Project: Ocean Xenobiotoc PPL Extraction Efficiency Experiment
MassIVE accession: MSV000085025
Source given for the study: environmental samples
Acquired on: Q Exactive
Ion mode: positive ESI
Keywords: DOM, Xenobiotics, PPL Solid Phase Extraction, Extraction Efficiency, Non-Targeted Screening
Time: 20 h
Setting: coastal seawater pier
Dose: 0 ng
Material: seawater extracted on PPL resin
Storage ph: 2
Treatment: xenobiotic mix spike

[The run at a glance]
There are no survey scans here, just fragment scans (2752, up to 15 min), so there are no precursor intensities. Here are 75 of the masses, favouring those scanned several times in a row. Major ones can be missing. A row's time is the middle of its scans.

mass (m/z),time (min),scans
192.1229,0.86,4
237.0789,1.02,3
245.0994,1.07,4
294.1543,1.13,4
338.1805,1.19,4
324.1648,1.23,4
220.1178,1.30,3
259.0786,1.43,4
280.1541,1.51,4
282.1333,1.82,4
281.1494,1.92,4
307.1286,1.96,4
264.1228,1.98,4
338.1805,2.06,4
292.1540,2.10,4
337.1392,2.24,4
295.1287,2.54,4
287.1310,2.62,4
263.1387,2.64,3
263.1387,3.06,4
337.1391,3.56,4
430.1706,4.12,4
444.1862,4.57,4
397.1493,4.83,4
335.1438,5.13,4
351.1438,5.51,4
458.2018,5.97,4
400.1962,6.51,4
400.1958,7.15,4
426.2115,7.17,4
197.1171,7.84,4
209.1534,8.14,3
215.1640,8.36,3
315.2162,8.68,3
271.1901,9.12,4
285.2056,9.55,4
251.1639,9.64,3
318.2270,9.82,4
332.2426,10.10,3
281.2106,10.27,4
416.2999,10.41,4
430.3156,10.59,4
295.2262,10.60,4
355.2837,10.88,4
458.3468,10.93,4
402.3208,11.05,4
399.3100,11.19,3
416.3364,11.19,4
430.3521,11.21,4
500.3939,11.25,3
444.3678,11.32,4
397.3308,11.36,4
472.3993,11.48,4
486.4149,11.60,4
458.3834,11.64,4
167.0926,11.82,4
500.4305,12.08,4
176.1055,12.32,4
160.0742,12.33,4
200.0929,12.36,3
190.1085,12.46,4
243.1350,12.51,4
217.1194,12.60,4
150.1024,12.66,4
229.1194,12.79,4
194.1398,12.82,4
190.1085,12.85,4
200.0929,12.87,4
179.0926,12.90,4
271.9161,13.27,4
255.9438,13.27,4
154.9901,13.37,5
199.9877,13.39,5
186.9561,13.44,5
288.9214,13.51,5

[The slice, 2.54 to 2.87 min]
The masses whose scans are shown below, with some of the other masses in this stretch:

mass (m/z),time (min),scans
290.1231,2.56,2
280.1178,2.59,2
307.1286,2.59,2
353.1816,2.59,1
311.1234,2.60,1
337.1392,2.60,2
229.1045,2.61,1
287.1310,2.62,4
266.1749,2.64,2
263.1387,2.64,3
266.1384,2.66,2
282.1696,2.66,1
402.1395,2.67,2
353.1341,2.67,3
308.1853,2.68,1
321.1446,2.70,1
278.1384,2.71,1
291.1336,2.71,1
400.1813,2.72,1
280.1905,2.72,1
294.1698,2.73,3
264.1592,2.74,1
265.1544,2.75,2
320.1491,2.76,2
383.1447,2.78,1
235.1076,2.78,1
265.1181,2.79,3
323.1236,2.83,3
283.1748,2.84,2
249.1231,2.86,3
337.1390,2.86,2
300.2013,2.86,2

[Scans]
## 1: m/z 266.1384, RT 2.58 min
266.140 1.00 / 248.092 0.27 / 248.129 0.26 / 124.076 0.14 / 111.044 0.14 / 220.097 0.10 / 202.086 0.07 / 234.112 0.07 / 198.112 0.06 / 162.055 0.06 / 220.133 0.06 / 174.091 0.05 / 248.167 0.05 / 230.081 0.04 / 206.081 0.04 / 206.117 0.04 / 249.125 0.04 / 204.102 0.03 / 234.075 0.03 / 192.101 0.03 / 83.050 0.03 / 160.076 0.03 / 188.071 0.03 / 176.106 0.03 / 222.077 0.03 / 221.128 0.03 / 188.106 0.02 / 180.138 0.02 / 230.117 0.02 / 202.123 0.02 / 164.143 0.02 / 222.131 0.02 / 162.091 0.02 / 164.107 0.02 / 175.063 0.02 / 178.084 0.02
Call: Composition C14H20NO4+; not identified further.
Fragment ions: 83.050 C5H7O+ (loss of C9H13NO3); 111.044 C6H7O2+ (loss of C8H13NO2); 124.076 C7H10NO+ (loss of C7H10O3); 160.076 C10H10NO+ (loss of C4H10O3); 162.055 C9H8NO2+ (loss of C5H12O2); 162.091 C10H12NO+ (loss of C4H8O3); 164.107 C10H14NO+ (loss of C4H6O3); 164.143 C11H18N+ (loss of C3H2O4); 174.091 C11H12NO+ (loss of C3H8O3); 180.138 C11H18NO+ (loss of C3H2O3); 188.071 C11H10NO2+; 192.101 C11H14NO2+ (loss of C3H6O2); 198.112 C10H16NO3+ (loss of C4H4O); 202.086 C12H12NO2+; 202.123 C13H16NO+ (loss of CH2O2 + H2O); 204.102 C12H14NO2+ (loss of C2H6O2); 206.117 C12H16NO2+ (loss of C2H4O2); 220.097 C12H14NO3+ (loss of C2H6O); 222.077 C11H12NO4+ (loss of C3H8); 230.117 C14H16NO2+ (loss of 2 H2O); 248.129 C14H18NO3+ (loss of H2O); 266.140 C14H20NO4+ precursor

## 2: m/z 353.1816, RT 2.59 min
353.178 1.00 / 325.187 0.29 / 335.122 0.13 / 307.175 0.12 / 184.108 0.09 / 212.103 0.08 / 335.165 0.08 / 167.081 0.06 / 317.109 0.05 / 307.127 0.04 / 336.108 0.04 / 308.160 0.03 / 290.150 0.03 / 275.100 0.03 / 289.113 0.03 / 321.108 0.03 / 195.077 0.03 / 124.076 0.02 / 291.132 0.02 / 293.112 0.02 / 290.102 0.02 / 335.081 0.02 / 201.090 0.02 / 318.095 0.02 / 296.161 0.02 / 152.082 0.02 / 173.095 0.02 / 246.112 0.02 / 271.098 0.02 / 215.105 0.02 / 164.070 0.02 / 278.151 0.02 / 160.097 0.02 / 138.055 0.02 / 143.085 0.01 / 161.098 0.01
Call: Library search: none. No confident formula. Losses from the precursor: CO to 325.187. Fragments with one fitting formula: 167.081 C8H11N2O2+, 160.097 C7H14NO3+, 152.082 C7H10N3O+, 124.076 C7H10NO+.

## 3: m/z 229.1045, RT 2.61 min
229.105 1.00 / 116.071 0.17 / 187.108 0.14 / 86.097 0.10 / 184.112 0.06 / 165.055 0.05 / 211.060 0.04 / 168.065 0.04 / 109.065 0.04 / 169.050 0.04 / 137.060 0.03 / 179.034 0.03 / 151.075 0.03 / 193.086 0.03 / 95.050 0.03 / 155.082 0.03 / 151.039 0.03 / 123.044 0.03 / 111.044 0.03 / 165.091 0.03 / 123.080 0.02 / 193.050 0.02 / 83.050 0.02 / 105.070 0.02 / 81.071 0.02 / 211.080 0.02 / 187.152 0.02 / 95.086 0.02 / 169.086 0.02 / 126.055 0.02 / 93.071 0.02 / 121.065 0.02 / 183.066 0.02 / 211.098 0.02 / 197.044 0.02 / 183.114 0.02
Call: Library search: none. No confident formula. Fragments with one fitting formula: 169.050 C8H9O4+, 155.082 C7H11N2O2+, 105.070 C8H9+, 93.071 C7H9+.

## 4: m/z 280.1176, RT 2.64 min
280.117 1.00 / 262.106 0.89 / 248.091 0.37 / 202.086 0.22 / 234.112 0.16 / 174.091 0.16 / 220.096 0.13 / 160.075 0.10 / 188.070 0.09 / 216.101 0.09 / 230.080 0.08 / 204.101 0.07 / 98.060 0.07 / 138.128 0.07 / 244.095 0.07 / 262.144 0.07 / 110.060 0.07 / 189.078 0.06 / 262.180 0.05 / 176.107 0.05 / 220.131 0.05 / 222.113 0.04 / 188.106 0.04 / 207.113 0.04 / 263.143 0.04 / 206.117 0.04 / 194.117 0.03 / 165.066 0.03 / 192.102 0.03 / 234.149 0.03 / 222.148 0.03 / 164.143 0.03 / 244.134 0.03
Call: Composition C14H18NO5+; not identified further.

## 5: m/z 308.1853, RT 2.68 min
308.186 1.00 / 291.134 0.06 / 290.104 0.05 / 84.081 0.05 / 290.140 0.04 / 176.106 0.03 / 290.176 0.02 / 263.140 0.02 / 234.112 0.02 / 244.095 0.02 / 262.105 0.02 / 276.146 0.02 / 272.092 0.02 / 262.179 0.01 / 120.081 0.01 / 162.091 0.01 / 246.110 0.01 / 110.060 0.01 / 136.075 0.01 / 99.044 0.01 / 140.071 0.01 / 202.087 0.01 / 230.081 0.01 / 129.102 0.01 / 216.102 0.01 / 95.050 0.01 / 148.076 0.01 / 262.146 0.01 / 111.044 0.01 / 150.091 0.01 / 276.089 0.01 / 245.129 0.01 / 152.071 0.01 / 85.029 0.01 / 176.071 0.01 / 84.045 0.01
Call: Tentative composition C17H26NO4+. Another ion of the same compound would help confirm this.

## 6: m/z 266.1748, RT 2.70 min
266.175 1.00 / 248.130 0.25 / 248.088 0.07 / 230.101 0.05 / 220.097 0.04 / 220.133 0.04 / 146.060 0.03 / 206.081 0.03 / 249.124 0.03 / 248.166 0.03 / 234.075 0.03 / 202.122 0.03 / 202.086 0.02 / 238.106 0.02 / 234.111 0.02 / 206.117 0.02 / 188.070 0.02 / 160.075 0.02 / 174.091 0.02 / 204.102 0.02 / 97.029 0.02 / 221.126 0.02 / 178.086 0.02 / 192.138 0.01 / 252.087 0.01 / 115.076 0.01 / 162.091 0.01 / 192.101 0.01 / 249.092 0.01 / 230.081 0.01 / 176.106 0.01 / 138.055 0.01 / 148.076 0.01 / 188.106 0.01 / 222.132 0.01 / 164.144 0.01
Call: Tentative composition C15H24NO3+.

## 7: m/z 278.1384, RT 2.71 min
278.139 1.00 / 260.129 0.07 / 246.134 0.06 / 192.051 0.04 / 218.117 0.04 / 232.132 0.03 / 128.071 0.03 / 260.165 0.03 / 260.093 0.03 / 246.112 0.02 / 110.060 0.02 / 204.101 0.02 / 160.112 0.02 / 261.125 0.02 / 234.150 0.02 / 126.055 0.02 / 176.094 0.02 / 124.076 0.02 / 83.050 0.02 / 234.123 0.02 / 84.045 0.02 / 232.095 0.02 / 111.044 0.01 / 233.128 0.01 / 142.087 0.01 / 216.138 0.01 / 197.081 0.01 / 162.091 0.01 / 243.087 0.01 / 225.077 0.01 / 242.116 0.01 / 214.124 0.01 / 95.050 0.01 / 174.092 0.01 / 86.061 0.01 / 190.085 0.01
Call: Tentative composition C15H20NO4+.
Fragment ions: 83.050 C5H7O+ (loss of C10H13NO3); 84.045 C4H6NO+ (loss of C11H14O3); 86.061 C4H8NO+ (loss of C11H12O3); 95.050 C6H7O+ (loss of C9H13NO3); 110.060 C6H8NO+ (loss of C9H12O3); 111.044 C6H7O2+ (loss of C9H13NO2); 124.076 C7H10NO+ (loss of C8H10O3); 126.055 C6H8NO2+ (loss of C9H12O2); 128.071 C6H10NO2+ (loss of C9H10O2); 142.087 C7H12NO2+ (loss of C8H8O2); 160.112 C11H14N+ (loss of C4H6O4); 174.092 C11H12NO+ (loss of C4H8O3); 197.081 C10H13O4+ (loss of C5H7N); 216.138 C14H18NO+ (loss of CH2O3); 234.150 C14H20NO2+ (loss of CO2); 246.112 C14H16NO3+ (loss of CH4O); 260.129 C15H18NO3+ (loss of H2O); 278.139 C15H20NO4+ precursor

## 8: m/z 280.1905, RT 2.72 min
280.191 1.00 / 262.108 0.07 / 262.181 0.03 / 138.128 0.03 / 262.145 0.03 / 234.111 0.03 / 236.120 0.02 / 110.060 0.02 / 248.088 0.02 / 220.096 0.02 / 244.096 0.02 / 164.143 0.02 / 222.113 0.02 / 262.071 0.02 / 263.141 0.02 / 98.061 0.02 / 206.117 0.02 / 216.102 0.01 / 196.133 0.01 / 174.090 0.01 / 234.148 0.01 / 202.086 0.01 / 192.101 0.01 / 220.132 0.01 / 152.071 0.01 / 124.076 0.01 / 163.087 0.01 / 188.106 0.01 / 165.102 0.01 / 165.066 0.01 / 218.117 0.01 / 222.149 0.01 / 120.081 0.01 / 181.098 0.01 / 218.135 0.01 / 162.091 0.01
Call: Composition C16H26NO3+; not identified further. A better scan would help confirm this.

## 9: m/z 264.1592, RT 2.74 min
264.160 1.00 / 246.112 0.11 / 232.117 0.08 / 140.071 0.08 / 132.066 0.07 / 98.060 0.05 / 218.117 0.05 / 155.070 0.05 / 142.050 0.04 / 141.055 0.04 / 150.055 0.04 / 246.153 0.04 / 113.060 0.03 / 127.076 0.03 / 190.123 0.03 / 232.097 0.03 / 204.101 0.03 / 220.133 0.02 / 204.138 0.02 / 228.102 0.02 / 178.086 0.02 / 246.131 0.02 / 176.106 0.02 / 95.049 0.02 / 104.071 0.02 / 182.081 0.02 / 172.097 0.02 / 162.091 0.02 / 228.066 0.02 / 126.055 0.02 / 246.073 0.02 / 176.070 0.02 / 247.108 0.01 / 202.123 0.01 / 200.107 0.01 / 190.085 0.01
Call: Composition C15H22NO3+; not identified further.
Fragment ions: 95.049 C6H7O+ (loss of C9H15NO2); 98.060 C5H8NO+ (loss of C10H14O2); 104.071 C4H10NO2+ (loss of C11H12O); 113.060 C6H9O2+ (loss of C9H13NO); 126.055 C6H8NO2+ (loss of C9H14O); 127.076 C7H11O2+ (loss of C8H11NO); 132.066 C5H10NO3+ (loss of C10H12); 140.071 C7H10NO2+ (loss of C8H12O); 141.055 C7H9O3+ (loss of C8H13N); 142.050 C6H8NO3+ (loss of C9H14); 150.055 C8H8NO2+ (loss of C7H14O); 155.070 C8H11O3+ (loss of C7H11N); 162.091 C10H12NO+ (loss of C5H10O2); 172.097 C8H14NO3+ (loss of C7H8); 176.106 C11H14NO+ (loss of C4H8O2); 182.081 C9H12NO3+ (loss of C6H10); 190.123 C12H16NO+ (loss of C3H6O2); 200.107 C13H14NO+; 202.123 C13H16NO+ (loss of C2H6O2); 218.117 C13H16NO2+ (loss of C2H6O); 264.160 C15H22NO3+ precursor

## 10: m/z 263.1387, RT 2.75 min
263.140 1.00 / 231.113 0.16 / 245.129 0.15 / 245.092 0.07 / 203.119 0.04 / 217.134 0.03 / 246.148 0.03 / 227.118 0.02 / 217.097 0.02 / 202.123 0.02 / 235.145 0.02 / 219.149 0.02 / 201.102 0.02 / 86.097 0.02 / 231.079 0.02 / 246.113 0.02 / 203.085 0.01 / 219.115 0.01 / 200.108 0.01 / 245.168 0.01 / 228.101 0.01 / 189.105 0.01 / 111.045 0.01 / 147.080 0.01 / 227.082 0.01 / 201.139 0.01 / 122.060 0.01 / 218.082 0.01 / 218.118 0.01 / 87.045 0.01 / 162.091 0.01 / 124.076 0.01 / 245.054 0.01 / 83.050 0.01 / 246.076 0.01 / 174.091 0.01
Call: Likely formula C14H18N2O3 ([M+H]+, ion C14H19N2O3+).
Fragment ions: 83.050 C5H7O+ (loss of C9H12N2O2); 86.097 C5H12N+ (loss of C9H7NO3); 87.045 C4H7O2+ (loss of C10H12N2O); 111.045 C6H7O2+ (loss of C8H12N2O); 122.060 C7H8NO+ (loss of C7H11NO2); 124.076 C7H10NO+ (loss of C7H9NO2); 147.080 C10H11O+ (loss of C4H8N2O2); 162.091 C10H12NO+ (loss of C4H7NO2); 174.091 C11H12NO+ (loss of C3H7NO2); 200.108 C13H14NO+ (loss of CH5NO2); 201.102 C12H13N2O+ (loss of C2H6O2); 201.139 C13H17N2+ (loss of CH2O3); 202.123 C13H16NO+ (loss of CH3NO2); 203.119 C12H15N2O+ (loss of C2H4O2); 217.097 C12H13N2O2+ (loss of C2H6O); 217.134 C13H17N2O+ (loss of CH2O2); 218.082 C12H12NO3+ (loss of C2H7N); 218.118 C13H16NO2+ (loss of CH3NO); 227.118 C14H15N2O+ (loss of 2 H2O); 231.113 C13H15N2O2+ (loss of CH4O); 235.145 C13H19N2O2+ (loss of CO); 245.129 C14H17N2O2+ (loss of H2O); 246.113 C14H16NO3+ (loss of NH3); 263.140 C14H19N2O3+ precursor

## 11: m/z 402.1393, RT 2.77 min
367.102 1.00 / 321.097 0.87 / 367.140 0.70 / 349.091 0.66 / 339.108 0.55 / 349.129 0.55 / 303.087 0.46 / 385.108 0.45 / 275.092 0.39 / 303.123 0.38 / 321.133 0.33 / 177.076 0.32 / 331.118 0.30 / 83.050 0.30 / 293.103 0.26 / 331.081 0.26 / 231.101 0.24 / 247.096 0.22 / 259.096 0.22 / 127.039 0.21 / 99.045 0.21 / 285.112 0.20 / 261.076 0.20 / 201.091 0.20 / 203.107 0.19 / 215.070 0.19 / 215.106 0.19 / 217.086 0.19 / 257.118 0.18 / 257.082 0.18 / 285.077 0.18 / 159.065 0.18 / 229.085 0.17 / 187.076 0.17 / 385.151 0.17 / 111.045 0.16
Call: Likely formula C17H20O10 ([M+NH4]+, ion C17H24NO10+).
Fragment ions: 83.050 C5H7O+; 99.045 C5H7O2+; 111.045 C6H7O2+; 127.039 C6H7O3+; 159.065 C7H11O4+; 177.076 C7H13O5+; 187.076 C12H11O2+; 201.091 C13H13O2+; 203.107 C13H15O2+ (loss of C4H9NO8); 215.070 C13H11O3+; 217.086 C13H13O3+ (loss of C4H11NO7); 257.082 C15H13O4+; 257.118 C16H17O3+; 261.076 C14H13O5+; 275.092 C15H15O5+; 285.077 C16H13O5+; 293.103 C15H17O6+ (loss of C2H7NO4); 303.087 C16H15O6+; 321.097 C16H17O7+; 339.108 C16H19O8+ (loss of CH5NO2)

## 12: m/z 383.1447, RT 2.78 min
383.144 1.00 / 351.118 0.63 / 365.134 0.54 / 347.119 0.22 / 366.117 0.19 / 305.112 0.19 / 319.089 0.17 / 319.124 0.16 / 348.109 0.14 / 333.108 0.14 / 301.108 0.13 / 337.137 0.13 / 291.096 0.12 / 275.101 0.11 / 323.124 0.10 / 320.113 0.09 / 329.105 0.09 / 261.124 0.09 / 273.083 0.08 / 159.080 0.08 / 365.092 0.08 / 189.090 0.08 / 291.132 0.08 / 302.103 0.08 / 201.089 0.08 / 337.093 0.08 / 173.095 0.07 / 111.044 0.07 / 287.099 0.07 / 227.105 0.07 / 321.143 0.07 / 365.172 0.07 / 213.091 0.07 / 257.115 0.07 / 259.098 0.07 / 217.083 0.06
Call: Composition C17H23N2O8+; not identified further. A better scan would help confirm this.

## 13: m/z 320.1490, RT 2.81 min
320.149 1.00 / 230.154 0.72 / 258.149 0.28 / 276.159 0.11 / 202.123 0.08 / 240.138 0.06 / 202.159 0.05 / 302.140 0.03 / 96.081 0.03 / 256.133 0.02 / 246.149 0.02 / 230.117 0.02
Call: Likely formula C17H21NO5 ([M+H]+, ion C17H22NO5+).
Fragment ions: 202.123 C13H16NO+ (loss of C4H6O4); 202.159 C14H20N+ (loss of C3H2O5); 230.154 C15H20NO+ (loss of C2H2O4); 240.138 C16H18NO+ (loss of CH4O4); 258.149 C16H20NO2+ (loss of CH2O3); 276.159 C16H22NO3+ (loss of CO2); 302.140 C17H20NO4+ (loss of H2O); 320.149 C17H22NO5+ precursor

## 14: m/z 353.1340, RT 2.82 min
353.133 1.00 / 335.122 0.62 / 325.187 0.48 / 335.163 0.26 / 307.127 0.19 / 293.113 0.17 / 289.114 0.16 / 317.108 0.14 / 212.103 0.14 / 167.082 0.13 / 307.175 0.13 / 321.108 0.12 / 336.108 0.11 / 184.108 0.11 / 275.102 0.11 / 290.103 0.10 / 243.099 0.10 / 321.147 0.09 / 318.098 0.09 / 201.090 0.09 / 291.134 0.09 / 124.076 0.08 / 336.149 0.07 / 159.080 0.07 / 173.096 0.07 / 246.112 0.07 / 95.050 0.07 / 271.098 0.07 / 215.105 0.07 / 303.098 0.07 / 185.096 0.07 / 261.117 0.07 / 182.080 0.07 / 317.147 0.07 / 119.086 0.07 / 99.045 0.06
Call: Tentative composition C16H21N2O7+. A better scan would help confirm this.

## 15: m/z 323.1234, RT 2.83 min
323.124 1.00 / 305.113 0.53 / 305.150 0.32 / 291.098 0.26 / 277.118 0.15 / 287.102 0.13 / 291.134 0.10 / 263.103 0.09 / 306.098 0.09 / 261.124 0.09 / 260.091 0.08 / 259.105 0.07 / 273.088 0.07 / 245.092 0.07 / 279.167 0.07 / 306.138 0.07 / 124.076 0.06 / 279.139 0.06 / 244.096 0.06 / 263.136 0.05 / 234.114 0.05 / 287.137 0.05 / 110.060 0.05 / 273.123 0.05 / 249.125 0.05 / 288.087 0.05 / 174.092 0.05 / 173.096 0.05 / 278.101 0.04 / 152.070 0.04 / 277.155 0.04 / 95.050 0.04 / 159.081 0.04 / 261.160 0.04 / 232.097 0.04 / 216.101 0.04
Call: Composition C15H19N2O6+; not identified further.

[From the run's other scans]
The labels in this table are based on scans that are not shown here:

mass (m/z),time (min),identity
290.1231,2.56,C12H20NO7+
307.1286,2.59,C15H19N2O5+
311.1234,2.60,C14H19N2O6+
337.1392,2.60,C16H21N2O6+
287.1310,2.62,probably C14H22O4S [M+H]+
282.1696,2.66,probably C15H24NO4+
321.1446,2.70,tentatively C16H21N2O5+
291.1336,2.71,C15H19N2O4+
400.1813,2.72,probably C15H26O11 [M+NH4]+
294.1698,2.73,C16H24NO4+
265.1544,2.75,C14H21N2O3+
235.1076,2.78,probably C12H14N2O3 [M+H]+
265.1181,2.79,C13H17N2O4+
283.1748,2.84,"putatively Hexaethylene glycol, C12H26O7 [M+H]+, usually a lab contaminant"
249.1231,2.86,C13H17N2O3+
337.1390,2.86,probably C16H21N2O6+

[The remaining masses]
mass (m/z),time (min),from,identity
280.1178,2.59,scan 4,probably C14H18NO5+
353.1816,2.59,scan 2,unknown
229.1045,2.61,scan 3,unknown
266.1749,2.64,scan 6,tentatively C15H24NO3+
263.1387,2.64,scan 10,probably C14H18N2O3 [M+H]+
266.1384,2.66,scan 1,C14H20NO4+
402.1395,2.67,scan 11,probably C17H20O10 [M+NH4]+
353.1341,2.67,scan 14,tentatively C16H21N2O7+
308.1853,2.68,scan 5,tentatively C17H26NO4+
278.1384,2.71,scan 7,tentatively C15H20NO4+
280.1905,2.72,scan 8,probably C16H26NO3+
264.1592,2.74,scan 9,C15H22NO3+
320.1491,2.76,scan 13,probably C17H21NO5 [M+H]+
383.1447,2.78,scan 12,probably C17H23N2O8+
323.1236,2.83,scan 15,probably C15H19N2O6+
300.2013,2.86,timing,"probably [M+NH4]+ of the molecule that gives 283.1748 (putatively Hexaethylene glycol), usually a lab contaminant"

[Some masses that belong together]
- At 2.84 min, 2 masses probably come from one molecule, putatively Hexaethylene glycol (C12H26O7), usually a lab contaminant: 283.1748 [M+H]+ and 300.2013 [M+NH4]+.